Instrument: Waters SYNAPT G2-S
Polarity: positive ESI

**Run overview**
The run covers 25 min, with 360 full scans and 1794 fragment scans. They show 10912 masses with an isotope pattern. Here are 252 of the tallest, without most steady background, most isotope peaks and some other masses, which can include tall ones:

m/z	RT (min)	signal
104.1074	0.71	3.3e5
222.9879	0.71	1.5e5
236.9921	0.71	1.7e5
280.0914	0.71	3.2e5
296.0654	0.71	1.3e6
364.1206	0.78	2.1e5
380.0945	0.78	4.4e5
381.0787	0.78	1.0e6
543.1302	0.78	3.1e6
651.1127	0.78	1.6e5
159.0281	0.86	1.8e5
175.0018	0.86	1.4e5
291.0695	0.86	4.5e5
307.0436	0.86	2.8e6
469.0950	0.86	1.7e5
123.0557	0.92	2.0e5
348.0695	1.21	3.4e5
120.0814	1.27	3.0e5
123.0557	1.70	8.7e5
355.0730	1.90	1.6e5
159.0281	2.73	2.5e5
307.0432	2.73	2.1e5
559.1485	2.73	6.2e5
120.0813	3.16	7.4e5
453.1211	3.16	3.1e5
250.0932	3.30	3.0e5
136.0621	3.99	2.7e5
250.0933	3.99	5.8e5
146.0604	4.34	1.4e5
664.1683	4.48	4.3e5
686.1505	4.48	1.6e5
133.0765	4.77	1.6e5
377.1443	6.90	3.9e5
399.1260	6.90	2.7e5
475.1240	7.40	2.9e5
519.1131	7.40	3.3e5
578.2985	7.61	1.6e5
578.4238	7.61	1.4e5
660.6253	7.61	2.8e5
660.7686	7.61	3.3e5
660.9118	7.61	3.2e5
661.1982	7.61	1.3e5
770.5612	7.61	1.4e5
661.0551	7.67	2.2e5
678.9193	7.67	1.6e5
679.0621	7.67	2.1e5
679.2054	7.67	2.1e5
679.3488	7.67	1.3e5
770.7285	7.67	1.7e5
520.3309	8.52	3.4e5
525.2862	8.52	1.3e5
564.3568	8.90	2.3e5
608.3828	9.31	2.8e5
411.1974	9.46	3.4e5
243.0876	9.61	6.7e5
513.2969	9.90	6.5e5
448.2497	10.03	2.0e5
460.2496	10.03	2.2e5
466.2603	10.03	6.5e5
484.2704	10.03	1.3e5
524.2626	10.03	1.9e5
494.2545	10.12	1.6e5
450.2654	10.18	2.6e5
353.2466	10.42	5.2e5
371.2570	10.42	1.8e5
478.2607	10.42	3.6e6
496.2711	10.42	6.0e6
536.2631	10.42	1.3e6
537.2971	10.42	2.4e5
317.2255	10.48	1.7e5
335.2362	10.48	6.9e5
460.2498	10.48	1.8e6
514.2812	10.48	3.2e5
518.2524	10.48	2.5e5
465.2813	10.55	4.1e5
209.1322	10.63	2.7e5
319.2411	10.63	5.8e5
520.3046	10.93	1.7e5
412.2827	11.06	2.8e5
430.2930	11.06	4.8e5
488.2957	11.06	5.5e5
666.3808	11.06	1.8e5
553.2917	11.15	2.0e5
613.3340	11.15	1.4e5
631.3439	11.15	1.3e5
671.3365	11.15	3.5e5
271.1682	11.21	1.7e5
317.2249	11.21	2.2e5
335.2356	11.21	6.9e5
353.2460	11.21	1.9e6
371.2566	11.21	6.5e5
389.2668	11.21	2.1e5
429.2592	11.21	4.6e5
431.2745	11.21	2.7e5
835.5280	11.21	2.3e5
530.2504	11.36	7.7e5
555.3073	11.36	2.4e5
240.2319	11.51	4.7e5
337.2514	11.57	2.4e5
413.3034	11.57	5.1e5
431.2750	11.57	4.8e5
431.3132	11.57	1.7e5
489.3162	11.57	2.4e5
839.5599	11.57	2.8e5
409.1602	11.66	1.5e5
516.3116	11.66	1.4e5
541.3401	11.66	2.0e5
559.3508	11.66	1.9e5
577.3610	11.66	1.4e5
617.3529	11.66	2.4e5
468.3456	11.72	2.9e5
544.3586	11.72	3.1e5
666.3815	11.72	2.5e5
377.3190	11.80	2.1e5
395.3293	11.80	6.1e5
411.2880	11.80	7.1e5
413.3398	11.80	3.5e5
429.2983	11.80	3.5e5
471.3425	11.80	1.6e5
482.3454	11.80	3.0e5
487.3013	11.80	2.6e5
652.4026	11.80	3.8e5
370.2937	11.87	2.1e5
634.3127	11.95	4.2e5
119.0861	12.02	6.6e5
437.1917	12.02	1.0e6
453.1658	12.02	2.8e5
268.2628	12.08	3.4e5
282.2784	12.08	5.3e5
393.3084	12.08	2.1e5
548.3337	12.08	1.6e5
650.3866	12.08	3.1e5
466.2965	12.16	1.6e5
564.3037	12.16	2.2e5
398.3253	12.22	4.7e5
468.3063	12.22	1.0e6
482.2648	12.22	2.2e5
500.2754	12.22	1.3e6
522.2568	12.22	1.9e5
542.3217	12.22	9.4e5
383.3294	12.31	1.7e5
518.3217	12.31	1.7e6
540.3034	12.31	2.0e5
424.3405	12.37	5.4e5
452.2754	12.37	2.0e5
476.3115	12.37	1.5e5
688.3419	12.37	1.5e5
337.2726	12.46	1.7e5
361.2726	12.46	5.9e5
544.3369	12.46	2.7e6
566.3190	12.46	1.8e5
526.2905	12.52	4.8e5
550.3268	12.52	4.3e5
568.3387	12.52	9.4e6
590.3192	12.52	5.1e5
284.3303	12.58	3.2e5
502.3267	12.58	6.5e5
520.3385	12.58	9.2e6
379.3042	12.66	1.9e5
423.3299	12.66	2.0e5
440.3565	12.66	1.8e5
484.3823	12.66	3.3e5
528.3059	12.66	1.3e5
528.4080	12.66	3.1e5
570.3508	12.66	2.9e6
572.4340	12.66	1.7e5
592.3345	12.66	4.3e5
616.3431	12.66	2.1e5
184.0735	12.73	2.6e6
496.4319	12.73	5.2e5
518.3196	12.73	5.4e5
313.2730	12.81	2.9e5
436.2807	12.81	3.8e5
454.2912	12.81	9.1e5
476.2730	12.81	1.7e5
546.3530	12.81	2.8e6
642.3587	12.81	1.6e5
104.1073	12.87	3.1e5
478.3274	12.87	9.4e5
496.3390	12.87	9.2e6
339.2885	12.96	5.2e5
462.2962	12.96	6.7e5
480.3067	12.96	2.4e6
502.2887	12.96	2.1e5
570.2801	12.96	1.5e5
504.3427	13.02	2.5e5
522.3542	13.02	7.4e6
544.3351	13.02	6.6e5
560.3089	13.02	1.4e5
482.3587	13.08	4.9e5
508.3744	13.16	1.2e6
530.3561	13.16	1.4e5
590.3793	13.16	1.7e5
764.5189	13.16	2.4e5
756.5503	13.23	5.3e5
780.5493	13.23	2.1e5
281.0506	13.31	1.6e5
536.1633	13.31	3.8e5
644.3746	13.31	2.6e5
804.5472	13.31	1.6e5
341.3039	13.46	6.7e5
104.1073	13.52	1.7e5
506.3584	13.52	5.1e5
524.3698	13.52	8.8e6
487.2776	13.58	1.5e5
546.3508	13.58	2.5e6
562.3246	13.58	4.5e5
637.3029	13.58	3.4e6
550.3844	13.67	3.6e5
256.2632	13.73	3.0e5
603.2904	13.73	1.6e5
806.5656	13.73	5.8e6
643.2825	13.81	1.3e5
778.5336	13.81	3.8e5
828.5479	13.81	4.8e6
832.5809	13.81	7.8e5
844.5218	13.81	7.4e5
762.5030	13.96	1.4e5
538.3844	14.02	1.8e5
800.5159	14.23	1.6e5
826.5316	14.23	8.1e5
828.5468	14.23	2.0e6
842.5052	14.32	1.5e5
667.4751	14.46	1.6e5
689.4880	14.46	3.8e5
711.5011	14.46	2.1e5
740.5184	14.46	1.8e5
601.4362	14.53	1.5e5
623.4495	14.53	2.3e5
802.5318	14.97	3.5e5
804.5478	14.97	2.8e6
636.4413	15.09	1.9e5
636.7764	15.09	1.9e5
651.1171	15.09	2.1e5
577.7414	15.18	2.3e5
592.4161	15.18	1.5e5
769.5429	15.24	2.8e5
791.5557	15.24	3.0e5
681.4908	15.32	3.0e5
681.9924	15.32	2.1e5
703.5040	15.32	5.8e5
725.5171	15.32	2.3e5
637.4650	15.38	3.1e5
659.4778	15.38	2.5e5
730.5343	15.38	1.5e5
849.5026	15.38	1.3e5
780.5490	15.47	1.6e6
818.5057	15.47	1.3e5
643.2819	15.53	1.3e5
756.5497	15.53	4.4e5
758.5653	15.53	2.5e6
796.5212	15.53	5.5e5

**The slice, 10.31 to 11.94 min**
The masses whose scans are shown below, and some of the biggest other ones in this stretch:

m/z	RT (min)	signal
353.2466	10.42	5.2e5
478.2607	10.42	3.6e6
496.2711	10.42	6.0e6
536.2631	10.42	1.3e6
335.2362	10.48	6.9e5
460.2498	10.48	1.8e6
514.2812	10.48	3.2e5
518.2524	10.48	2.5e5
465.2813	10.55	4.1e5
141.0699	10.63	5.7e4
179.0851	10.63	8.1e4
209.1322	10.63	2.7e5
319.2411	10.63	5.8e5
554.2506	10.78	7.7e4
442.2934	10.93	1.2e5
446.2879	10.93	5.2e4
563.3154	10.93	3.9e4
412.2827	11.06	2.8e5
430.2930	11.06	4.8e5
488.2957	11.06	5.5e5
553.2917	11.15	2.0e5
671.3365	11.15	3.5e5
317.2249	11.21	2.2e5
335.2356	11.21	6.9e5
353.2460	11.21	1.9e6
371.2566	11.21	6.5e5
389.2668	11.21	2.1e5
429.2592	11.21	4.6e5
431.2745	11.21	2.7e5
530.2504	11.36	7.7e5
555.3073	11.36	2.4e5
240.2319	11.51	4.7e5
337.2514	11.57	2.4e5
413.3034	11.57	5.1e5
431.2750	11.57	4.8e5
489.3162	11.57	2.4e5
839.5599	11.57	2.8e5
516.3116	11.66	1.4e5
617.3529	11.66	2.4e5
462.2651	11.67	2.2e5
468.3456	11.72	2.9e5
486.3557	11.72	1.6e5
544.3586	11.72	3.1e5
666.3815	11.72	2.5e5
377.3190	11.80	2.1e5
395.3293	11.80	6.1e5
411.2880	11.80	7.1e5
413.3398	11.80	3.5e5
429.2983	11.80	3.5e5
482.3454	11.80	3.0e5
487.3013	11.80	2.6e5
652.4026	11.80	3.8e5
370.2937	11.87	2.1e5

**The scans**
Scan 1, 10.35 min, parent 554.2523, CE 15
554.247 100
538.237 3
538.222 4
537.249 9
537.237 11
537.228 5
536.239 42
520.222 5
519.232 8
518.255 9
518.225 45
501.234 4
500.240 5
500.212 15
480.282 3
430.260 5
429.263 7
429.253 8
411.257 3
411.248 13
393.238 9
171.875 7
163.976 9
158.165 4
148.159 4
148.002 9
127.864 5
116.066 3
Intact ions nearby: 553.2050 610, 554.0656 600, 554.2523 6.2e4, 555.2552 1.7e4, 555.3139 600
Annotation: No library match. No confident formula. Precursor loses NH3 to 537.228. By mass alone: 158.165 C8H20N3+.

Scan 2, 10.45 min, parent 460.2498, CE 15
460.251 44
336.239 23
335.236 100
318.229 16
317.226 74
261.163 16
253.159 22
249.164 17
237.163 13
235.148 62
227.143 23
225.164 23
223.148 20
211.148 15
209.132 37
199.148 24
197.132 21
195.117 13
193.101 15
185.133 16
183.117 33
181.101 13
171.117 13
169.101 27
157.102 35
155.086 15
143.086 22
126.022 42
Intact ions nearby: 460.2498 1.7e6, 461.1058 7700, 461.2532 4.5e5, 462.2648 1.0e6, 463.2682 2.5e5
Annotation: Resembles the [M+H-2H2O]+ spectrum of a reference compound (CC(CCC(=O)NCCS(=O)(=O)O)C1CCC2C3C(O)CC4CC(=O)CCC4(C)C3CC(O)C12C, m/z 478.2622); the precursor differs by -H2O. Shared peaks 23, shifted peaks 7. That gives C26H38NO4S+. Treat the relationship as a lead only.
Annotated peaks:
m/z 126.022 C2H8NO3S+
m/z 143.086 C11H11+
m/z 157.102 C12H13+
m/z 169.101 C13H13+
m/z 171.117 C13H15+
m/z 183.117 C14H15+
m/z 185.133 C14H17+
m/z 197.132 C15H17+
m/z 199.148 C15H19+
m/z 209.132 C16H17+
m/z 211.148 C16H19+
m/z 223.148 C17H19+
m/z 225.164 C17H21+
m/z 227.143 C16H19O+
m/z 235.148 C18H19+
m/z 237.163 C18H21+
m/z 249.164 C19H21+
m/z 253.159 C18H21O+
m/z 261.163 C20H21+
m/z 317.226 C24H29+
m/z 335.236 C24H31O+
m/z 460.251 precursor

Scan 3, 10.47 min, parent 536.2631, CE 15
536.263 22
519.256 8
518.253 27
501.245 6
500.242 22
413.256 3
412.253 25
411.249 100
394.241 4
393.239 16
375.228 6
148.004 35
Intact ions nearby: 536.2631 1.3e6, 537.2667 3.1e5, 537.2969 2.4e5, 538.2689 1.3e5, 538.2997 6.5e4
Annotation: Ion formula probably C26H43NNaO7S+. Another ion of the same compound would help confirm this.

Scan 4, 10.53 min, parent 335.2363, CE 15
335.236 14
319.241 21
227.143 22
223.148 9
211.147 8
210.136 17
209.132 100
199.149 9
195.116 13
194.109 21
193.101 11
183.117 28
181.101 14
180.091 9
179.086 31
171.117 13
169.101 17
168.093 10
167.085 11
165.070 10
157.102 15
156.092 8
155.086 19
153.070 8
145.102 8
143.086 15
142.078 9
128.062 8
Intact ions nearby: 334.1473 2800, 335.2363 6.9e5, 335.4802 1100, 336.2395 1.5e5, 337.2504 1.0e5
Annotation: Elutes with scan 2, which has this ion among its fragments, so it may be a piece broken off in the ion source. Going by this scan only: Ion formula C24H31O+; adduct and structure open.
Annotated peaks:
m/z 143.086 C11H11+
m/z 145.102 C11H13+
m/z 153.070 C12H9+
m/z 155.086 C12H11+
m/z 157.102 C12H13+
m/z 165.070 C13H9+
m/z 167.085 C13H11+
m/z 168.093 C13H12+•
m/z 169.101 C13H13+
m/z 171.117 C13H15+
m/z 179.086 C14H11+
m/z 181.101 C14H13+
m/z 183.117 C14H15+
m/z 193.101 C15H13+
m/z 194.109 C15H14+•
m/z 199.149 C15H19+
m/z 209.132 C16H17+
m/z 223.148 C17H19+
m/z 227.143 C16H19O+
m/z 335.236 precursor

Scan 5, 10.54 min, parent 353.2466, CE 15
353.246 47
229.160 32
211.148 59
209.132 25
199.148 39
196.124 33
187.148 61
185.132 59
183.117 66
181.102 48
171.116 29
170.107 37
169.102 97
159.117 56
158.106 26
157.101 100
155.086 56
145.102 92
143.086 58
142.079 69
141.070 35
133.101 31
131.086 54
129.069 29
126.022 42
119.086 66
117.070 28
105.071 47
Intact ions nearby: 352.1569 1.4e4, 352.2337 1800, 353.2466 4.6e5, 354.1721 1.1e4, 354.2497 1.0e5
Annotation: Ion formula C24H33O2+; adduct and structure open.
Annotated peaks:
m/z 105.071 C8H9+
m/z 117.070 C9H9+
m/z 119.086 C9H11+
m/z 129.069 C10H9+
m/z 131.086 C10H11+
m/z 133.101 C10H13+
m/z 141.070 C11H9+
m/z 142.079 C11H10+•
m/z 143.086 C11H11+
m/z 145.102 C11H13+
m/z 155.086 C12H11+
m/z 157.101 C12H13+
m/z 159.117 C12H15+
m/z 169.102 C13H13+
m/z 171.116 C13H15+
m/z 181.102 C14H13+
m/z 183.117 C14H15+
m/z 185.132 C14H17+
m/z 187.148 C14H19+
m/z 196.124 C15H16+•
m/z 199.148 C15H19+
m/z 209.132 C16H17+
m/z 211.148 C16H19+
m/z 229.160 C16H21O+
m/z 353.246 precursor

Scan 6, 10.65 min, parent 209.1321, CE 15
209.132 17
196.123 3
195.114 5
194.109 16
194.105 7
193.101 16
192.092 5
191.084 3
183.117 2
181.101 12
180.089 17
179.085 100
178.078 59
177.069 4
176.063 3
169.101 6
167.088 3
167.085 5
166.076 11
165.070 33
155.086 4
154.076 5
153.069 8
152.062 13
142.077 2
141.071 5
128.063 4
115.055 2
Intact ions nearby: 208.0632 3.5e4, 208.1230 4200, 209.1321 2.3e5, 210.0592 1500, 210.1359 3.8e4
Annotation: Ion formula probably C16H17+. Another ion of the same compound would help confirm this.
Annotated peaks:
m/z 141.071 C11H9+
m/z 152.062 C12H8+•
m/z 155.086 C12H11+
m/z 165.070 C13H9+
m/z 169.101 C13H13+
m/z 179.085 C14H11+
m/z 193.101 C15H13+
m/z 194.109 C15H14+•
m/z 209.132 precursor

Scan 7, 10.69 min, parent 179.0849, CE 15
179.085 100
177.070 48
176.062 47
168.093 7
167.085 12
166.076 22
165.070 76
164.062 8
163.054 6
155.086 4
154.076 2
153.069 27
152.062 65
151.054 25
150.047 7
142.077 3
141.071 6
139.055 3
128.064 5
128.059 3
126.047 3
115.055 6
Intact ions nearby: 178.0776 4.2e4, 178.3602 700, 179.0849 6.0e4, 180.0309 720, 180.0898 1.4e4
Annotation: Comes out with scan 6, whose fragments include this mass, so it may be a piece broken off in the ion source. Without that clue: Ion formula probably C14H11+.
Annotated peaks:
m/z 115.055 C9H7+
m/z 139.055 C11H7+
m/z 141.071 C11H9+
m/z 151.054 C12H7+
m/z 152.062 C12H8+•
m/z 163.054 C13H7+
m/z 164.062 C13H8+•
m/z 165.070 C13H9+
m/z 179.085 precursor

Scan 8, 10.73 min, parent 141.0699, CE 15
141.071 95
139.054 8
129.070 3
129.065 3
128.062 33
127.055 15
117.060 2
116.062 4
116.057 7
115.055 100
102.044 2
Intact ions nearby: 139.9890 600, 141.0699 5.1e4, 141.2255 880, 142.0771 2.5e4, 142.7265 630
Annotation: Ion formula probably C11H9+.
Annotated peaks:
m/z 115.055 C9H7+
m/z 127.055 C10H7+
m/z 128.062 C10H8+•
m/z 141.071 precursor

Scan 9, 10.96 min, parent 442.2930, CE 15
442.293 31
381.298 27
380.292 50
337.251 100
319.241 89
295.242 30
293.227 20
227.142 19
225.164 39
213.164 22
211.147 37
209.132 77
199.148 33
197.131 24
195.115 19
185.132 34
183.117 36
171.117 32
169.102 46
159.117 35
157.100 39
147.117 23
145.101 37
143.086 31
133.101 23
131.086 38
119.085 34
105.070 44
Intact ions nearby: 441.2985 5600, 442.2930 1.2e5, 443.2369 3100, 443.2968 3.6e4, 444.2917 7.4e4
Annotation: Ion formula probably C27H40NO4+.
Annotated peaks:
m/z 105.070 C8H9+
m/z 119.085 C9H11+
m/z 131.086 C10H11+
m/z 133.101 C10H13+
m/z 143.086 C11H11+
m/z 145.101 C11H13+
m/z 147.117 C11H15+
m/z 159.117 C12H15+
m/z 169.102 C13H13+
m/z 171.117 C13H15+
m/z 183.117 C14H15+
m/z 185.132 C14H17+
m/z 199.148 C15H19+
m/z 209.132 C16H17+
m/z 213.164 C16H21+
m/z 225.164 C17H21+
m/z 293.227 C22H29+
m/z 295.242 C22H31+
m/z 319.241 C24H31+
m/z 442.293 precursor

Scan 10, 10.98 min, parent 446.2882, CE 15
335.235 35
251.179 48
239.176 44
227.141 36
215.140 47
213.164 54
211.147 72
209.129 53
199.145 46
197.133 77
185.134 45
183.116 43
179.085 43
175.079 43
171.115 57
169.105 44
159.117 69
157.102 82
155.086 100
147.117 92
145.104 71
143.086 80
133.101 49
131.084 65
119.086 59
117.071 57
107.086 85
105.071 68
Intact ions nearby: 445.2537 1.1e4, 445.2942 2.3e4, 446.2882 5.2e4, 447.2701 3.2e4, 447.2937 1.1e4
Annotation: Ion formula probably C26H40NO5+.

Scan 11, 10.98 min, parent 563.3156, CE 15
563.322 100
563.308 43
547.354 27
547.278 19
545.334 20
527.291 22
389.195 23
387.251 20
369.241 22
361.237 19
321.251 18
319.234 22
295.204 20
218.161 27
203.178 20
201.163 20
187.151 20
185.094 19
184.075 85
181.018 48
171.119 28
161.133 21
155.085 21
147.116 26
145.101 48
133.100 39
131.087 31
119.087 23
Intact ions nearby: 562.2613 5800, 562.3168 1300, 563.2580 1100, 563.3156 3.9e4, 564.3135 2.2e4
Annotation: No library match. No confident formula. By mass alone: 161.133 C12H17+, 145.101 C11H13+.

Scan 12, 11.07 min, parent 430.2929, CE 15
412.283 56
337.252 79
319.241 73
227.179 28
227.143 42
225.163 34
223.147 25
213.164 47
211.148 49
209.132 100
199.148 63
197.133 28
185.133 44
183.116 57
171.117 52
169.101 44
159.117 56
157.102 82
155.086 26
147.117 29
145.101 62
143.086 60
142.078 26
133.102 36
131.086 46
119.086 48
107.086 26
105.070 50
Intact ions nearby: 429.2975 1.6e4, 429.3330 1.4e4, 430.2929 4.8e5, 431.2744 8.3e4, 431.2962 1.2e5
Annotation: Ion formula C26H40NO4+; adduct and structure open. Likely class: Steroids and steroid derivatives.
Annotated peaks:
m/z 105.070 C8H9+
m/z 107.086 C8H11+
m/z 119.086 C9H11+
m/z 131.086 C10H11+
m/z 133.102 C10H13+
m/z 142.078 C11H10+•
m/z 143.086 C11H11+
m/z 145.101 C11H13+
m/z 147.117 C11H15+
m/z 155.086 C12H11+
m/z 157.102 C12H13+
m/z 159.117 C12H15+
m/z 169.101 C13H13+
m/z 171.117 C13H15+
m/z 183.116 C14H15+
m/z 185.133 C14H17+
m/z 197.133 C15H17+
m/z 199.148 C15H19+
m/z 209.132 C16H17+
m/z 213.164 C16H21+
m/z 225.163 C17H21+
m/z 227.143 C16H19O+
m/z 319.241 C24H31+
m/z 337.252 C24H33O+

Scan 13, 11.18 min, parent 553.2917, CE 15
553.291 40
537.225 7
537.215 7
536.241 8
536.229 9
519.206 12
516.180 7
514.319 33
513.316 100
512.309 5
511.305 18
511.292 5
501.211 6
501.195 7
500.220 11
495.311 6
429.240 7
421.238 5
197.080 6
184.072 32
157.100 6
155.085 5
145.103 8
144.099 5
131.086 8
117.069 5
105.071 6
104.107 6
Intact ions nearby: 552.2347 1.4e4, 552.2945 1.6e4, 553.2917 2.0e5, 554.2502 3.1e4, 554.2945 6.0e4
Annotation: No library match. No confident formula. By mass alone: 131.086 C10H11+, 105.071 C8H9+, 104.107 C5H14NO+.

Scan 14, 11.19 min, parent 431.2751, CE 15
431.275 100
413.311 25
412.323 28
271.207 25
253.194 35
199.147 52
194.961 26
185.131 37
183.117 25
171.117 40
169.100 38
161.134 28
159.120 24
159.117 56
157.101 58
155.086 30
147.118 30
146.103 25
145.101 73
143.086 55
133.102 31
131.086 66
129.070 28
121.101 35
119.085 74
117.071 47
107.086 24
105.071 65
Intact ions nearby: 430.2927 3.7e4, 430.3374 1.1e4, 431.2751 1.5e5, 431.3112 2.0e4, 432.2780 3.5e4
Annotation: Ion formula probably C24H40NaO5+.
Annotated peaks:
m/z 105.071 C8H9+
m/z 107.086 C8H11+
m/z 117.071 C9H9+
m/z 121.101 C9H13+
m/z 129.070 C10H9+
m/z 131.086 C10H11+
m/z 133.102 C10H13+
m/z 143.086 C11H11+
m/z 145.101 C11H13+
m/z 147.118 C11H15+
m/z 155.086 C12H11+
m/z 157.101 C12H13+
m/z 159.117 C12H15+
m/z 171.117 C13H15+
m/z 183.117 C14H15+
m/z 271.207 C19H27O+
m/z 431.275 precursor

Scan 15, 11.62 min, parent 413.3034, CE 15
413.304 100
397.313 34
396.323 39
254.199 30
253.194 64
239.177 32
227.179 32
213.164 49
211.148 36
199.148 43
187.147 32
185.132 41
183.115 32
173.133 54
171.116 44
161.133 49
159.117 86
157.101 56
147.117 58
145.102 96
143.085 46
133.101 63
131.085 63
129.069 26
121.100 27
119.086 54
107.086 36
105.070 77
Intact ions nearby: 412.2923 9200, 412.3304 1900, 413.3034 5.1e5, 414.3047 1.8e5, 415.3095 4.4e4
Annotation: Ion formula C27H41O3+; adduct and structure open. Likely class: Steroids and steroid derivatives.
Annotated peaks:
m/z 105.070 C8H9+
m/z 107.086 C8H11+
m/z 119.086 C9H11+
m/z 129.069 C10H9+
m/z 131.085 C10H11+
m/z 133.101 C10H13+
m/z 143.085 C11H11+
m/z 145.102 C11H13+
m/z 147.117 C11H15+
m/z 157.101 C12H13+
m/z 159.117 C12H15+
m/z 161.133 C12H17+
m/z 173.133 C13H17+
m/z 185.132 C14H17+
m/z 199.148 C15H19+
m/z 211.148 C16H19+
m/z 213.164 C16H21+
m/z 413.304 precursor

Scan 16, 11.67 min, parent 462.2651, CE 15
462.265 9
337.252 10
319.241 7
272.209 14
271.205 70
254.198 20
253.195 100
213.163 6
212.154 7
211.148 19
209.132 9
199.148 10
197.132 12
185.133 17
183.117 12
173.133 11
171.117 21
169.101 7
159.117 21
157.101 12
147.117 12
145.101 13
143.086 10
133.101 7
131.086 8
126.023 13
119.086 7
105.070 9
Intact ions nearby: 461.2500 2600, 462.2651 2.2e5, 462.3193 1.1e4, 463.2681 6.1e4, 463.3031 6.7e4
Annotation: Level 3: related to the [M+H-2H2O]+ ion of (((3a,7a,12a)-3,7,12-trihydroxy-24-oxocholan-22-en-24-yl)amino)ethanesulfonic acid, CC(C=CC(=O)NCCS(=O)(=O)O)C1CCC2C3C(O)CC4CC(O)CCC4(C)C3CC(O)C12C, with -O (-15.9949 Da). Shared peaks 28, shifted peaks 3. That gives C26H40NO4S+. The scaffold is a hypothesis.
Annotated peaks:
m/z 105.070 C8H9+
m/z 126.023 C2H8NO3S+
m/z 131.086 C10H11+
m/z 143.086 C11H11+
m/z 145.101 C11H13+
m/z 147.117 C11H15+
m/z 157.101 C12H13+
m/z 159.117 C12H15+
m/z 171.117 C13H15+
m/z 173.133 C13H17+
m/z 183.117 C14H15+
m/z 185.133 C14H17+
m/z 199.148 C15H19+
m/z 209.132 C16H17+
m/z 211.148 C16H19+
m/z 213.163 C16H21+
m/z 253.195 C19H25+
m/z 271.205 C19H27O+
m/z 462.265 precursor

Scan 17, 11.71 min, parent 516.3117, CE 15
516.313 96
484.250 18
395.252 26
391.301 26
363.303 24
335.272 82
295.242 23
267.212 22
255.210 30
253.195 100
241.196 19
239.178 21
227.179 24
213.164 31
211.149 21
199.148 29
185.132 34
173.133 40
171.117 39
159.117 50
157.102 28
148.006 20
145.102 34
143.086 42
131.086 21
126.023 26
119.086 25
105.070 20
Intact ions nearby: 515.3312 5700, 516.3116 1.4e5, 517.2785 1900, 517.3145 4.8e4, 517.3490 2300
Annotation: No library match. No confident formula. By mass alone: 173.133 C13H17+, 171.117 C13H15+, 159.117 C12H15+, 157.102 C12H13+, 145.102 C11H13+, 143.086 C11H11+, 131.086 C10H11+, 119.086 C9H11+, 105.070 C8H9+.

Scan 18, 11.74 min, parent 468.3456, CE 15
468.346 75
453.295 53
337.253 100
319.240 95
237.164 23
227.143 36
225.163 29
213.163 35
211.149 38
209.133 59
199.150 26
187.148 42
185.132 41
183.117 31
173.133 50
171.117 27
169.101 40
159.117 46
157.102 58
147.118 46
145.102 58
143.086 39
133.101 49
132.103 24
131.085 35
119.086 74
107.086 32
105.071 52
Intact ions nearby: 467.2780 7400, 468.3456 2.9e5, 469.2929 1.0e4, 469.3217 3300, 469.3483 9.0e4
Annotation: Ion formula C30H46NO3+; adduct and structure open.
Annotated peaks:
m/z 105.071 C8H9+
m/z 107.086 C8H11+
m/z 119.086 C9H11+
m/z 131.085 C10H11+
m/z 132.103 C6H14NO2+
m/z 133.101 C10H13+
m/z 143.086 C11H11+
m/z 145.102 C11H13+
m/z 157.102 C12H13+
m/z 159.117 C12H15+
m/z 169.101 C13H13+
m/z 171.117 C13H15+
m/z 173.133 C13H17+
m/z 183.117 C14H15+
m/z 185.132 C14H17+
m/z 187.148 C14H19+
m/z 209.133 C16H17+
m/z 211.149 C16H19+
m/z 225.163 C17H21+
m/z 227.143 C16H19O+
m/z 237.164 C18H21+
m/z 337.253 C24H33O+
m/z 468.346 precursor

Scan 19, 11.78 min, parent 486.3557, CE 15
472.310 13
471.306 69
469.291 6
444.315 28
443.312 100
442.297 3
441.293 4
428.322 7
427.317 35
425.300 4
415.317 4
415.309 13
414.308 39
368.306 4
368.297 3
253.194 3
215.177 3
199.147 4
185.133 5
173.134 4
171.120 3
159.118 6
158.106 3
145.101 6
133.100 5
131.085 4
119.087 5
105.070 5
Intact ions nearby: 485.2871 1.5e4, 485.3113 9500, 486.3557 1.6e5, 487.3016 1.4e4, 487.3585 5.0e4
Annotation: Ion formula probably C30H48NO4+. Another ion of the same compound would help confirm this.

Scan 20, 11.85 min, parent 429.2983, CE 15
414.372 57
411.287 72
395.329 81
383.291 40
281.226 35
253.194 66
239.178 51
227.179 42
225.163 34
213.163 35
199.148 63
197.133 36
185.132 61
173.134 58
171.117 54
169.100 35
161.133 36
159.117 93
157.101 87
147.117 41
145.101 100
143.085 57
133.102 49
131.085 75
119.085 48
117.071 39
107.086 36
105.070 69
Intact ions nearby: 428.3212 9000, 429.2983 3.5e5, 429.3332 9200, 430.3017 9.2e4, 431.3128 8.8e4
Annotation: Ion formula C27H41O4+; adduct and structure open.
Annotated peaks:
m/z 105.070 C8H9+
m/z 107.086 C8H11+
m/z 117.071 C9H9+
m/z 119.085 C9H11+
m/z 131.085 C10H11+
m/z 133.102 C10H13+
m/z 143.085 C11H11+
m/z 145.101 C11H13+
m/z 147.117 C11H15+
m/z 157.101 C12H13+
m/z 159.117 C12H15+
m/z 161.133 C12H17+
m/z 171.117 C13H15+
m/z 173.134 C13H17+
m/z 185.132 C14H17+
m/z 197.133 C15H17+
m/z 199.148 C15H19+
m/z 281.226 C21H29+

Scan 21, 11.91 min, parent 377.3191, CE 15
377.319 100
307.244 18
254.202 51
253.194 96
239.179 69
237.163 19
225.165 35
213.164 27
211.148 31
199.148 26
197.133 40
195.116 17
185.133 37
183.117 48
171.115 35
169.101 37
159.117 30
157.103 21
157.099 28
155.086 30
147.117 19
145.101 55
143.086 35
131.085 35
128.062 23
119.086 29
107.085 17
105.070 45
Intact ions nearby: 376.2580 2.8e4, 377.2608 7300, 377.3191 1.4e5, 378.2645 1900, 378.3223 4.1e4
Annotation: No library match. No confident formula. By mass alone: 159.117 C12H15+, 155.086 C12H11+, 147.117 C11H15+, 145.101 C11H13+, 143.086 C11H11+, 131.085 C10H11+, 119.086 C9H11+, 107.085 C8H11+, 105.070 C8H9+.

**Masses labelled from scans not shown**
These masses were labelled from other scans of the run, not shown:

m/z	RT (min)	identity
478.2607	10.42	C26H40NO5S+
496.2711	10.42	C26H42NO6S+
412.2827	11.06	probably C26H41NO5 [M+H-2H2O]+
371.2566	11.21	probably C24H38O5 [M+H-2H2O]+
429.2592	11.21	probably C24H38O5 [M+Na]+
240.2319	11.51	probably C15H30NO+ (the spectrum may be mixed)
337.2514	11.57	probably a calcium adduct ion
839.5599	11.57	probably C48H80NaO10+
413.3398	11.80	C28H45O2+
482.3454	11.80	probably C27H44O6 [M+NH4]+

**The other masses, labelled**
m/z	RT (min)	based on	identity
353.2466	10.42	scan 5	C24H33O2+
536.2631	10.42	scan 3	tentatively C26H43NNaO7S+
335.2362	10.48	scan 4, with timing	C24H31O+, probably an in-source fragment of the molecule that gives 460.2498 (C26H38NO4S+)
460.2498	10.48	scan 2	C26H38NO4S+
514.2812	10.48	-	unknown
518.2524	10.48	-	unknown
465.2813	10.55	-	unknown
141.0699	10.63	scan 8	tentatively C11H9+
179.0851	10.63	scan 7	tentatively C14H11+
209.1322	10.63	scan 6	tentatively C16H17+
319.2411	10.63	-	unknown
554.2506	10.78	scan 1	unknown
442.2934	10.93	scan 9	tentatively C27H40NO4+
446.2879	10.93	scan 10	tentatively C26H40NO5+
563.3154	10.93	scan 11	unknown
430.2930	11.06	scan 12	C26H40NO4+
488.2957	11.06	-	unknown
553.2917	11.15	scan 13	unknown
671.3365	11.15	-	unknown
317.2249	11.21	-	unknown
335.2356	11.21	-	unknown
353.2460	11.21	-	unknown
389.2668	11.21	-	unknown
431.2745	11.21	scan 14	tentatively C24H40NaO5+
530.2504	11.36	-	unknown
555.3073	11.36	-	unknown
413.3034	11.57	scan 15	C27H41O3+, in a PEG-type series, so probably a contaminant
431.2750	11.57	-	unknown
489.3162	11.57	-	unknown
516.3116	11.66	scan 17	unknown
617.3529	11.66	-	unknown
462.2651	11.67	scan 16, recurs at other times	C26H40NO4S+ (perhaps background, or a peak's tail)
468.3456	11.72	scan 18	C30H46NO3+
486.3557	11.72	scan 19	tentatively C30H48NO4+
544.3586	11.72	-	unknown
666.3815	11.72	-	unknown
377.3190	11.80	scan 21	unknown
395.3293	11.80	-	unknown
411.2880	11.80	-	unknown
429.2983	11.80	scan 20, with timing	probably [M+H-2H2O]+ of the molecule that gives 482.3454 (C27H44O6)
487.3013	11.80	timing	probably [M+Na]+ of the molecule that gives 482.3454 (C27H44O6)
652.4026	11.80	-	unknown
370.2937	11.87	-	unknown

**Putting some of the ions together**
- At 11.80 min, 3 masses probably come from one molecule, C27H44O6: 482.3454 [M+NH4]+, 487.3013 [M+Na]+ and 429.2983 [M+H-2H2O]+.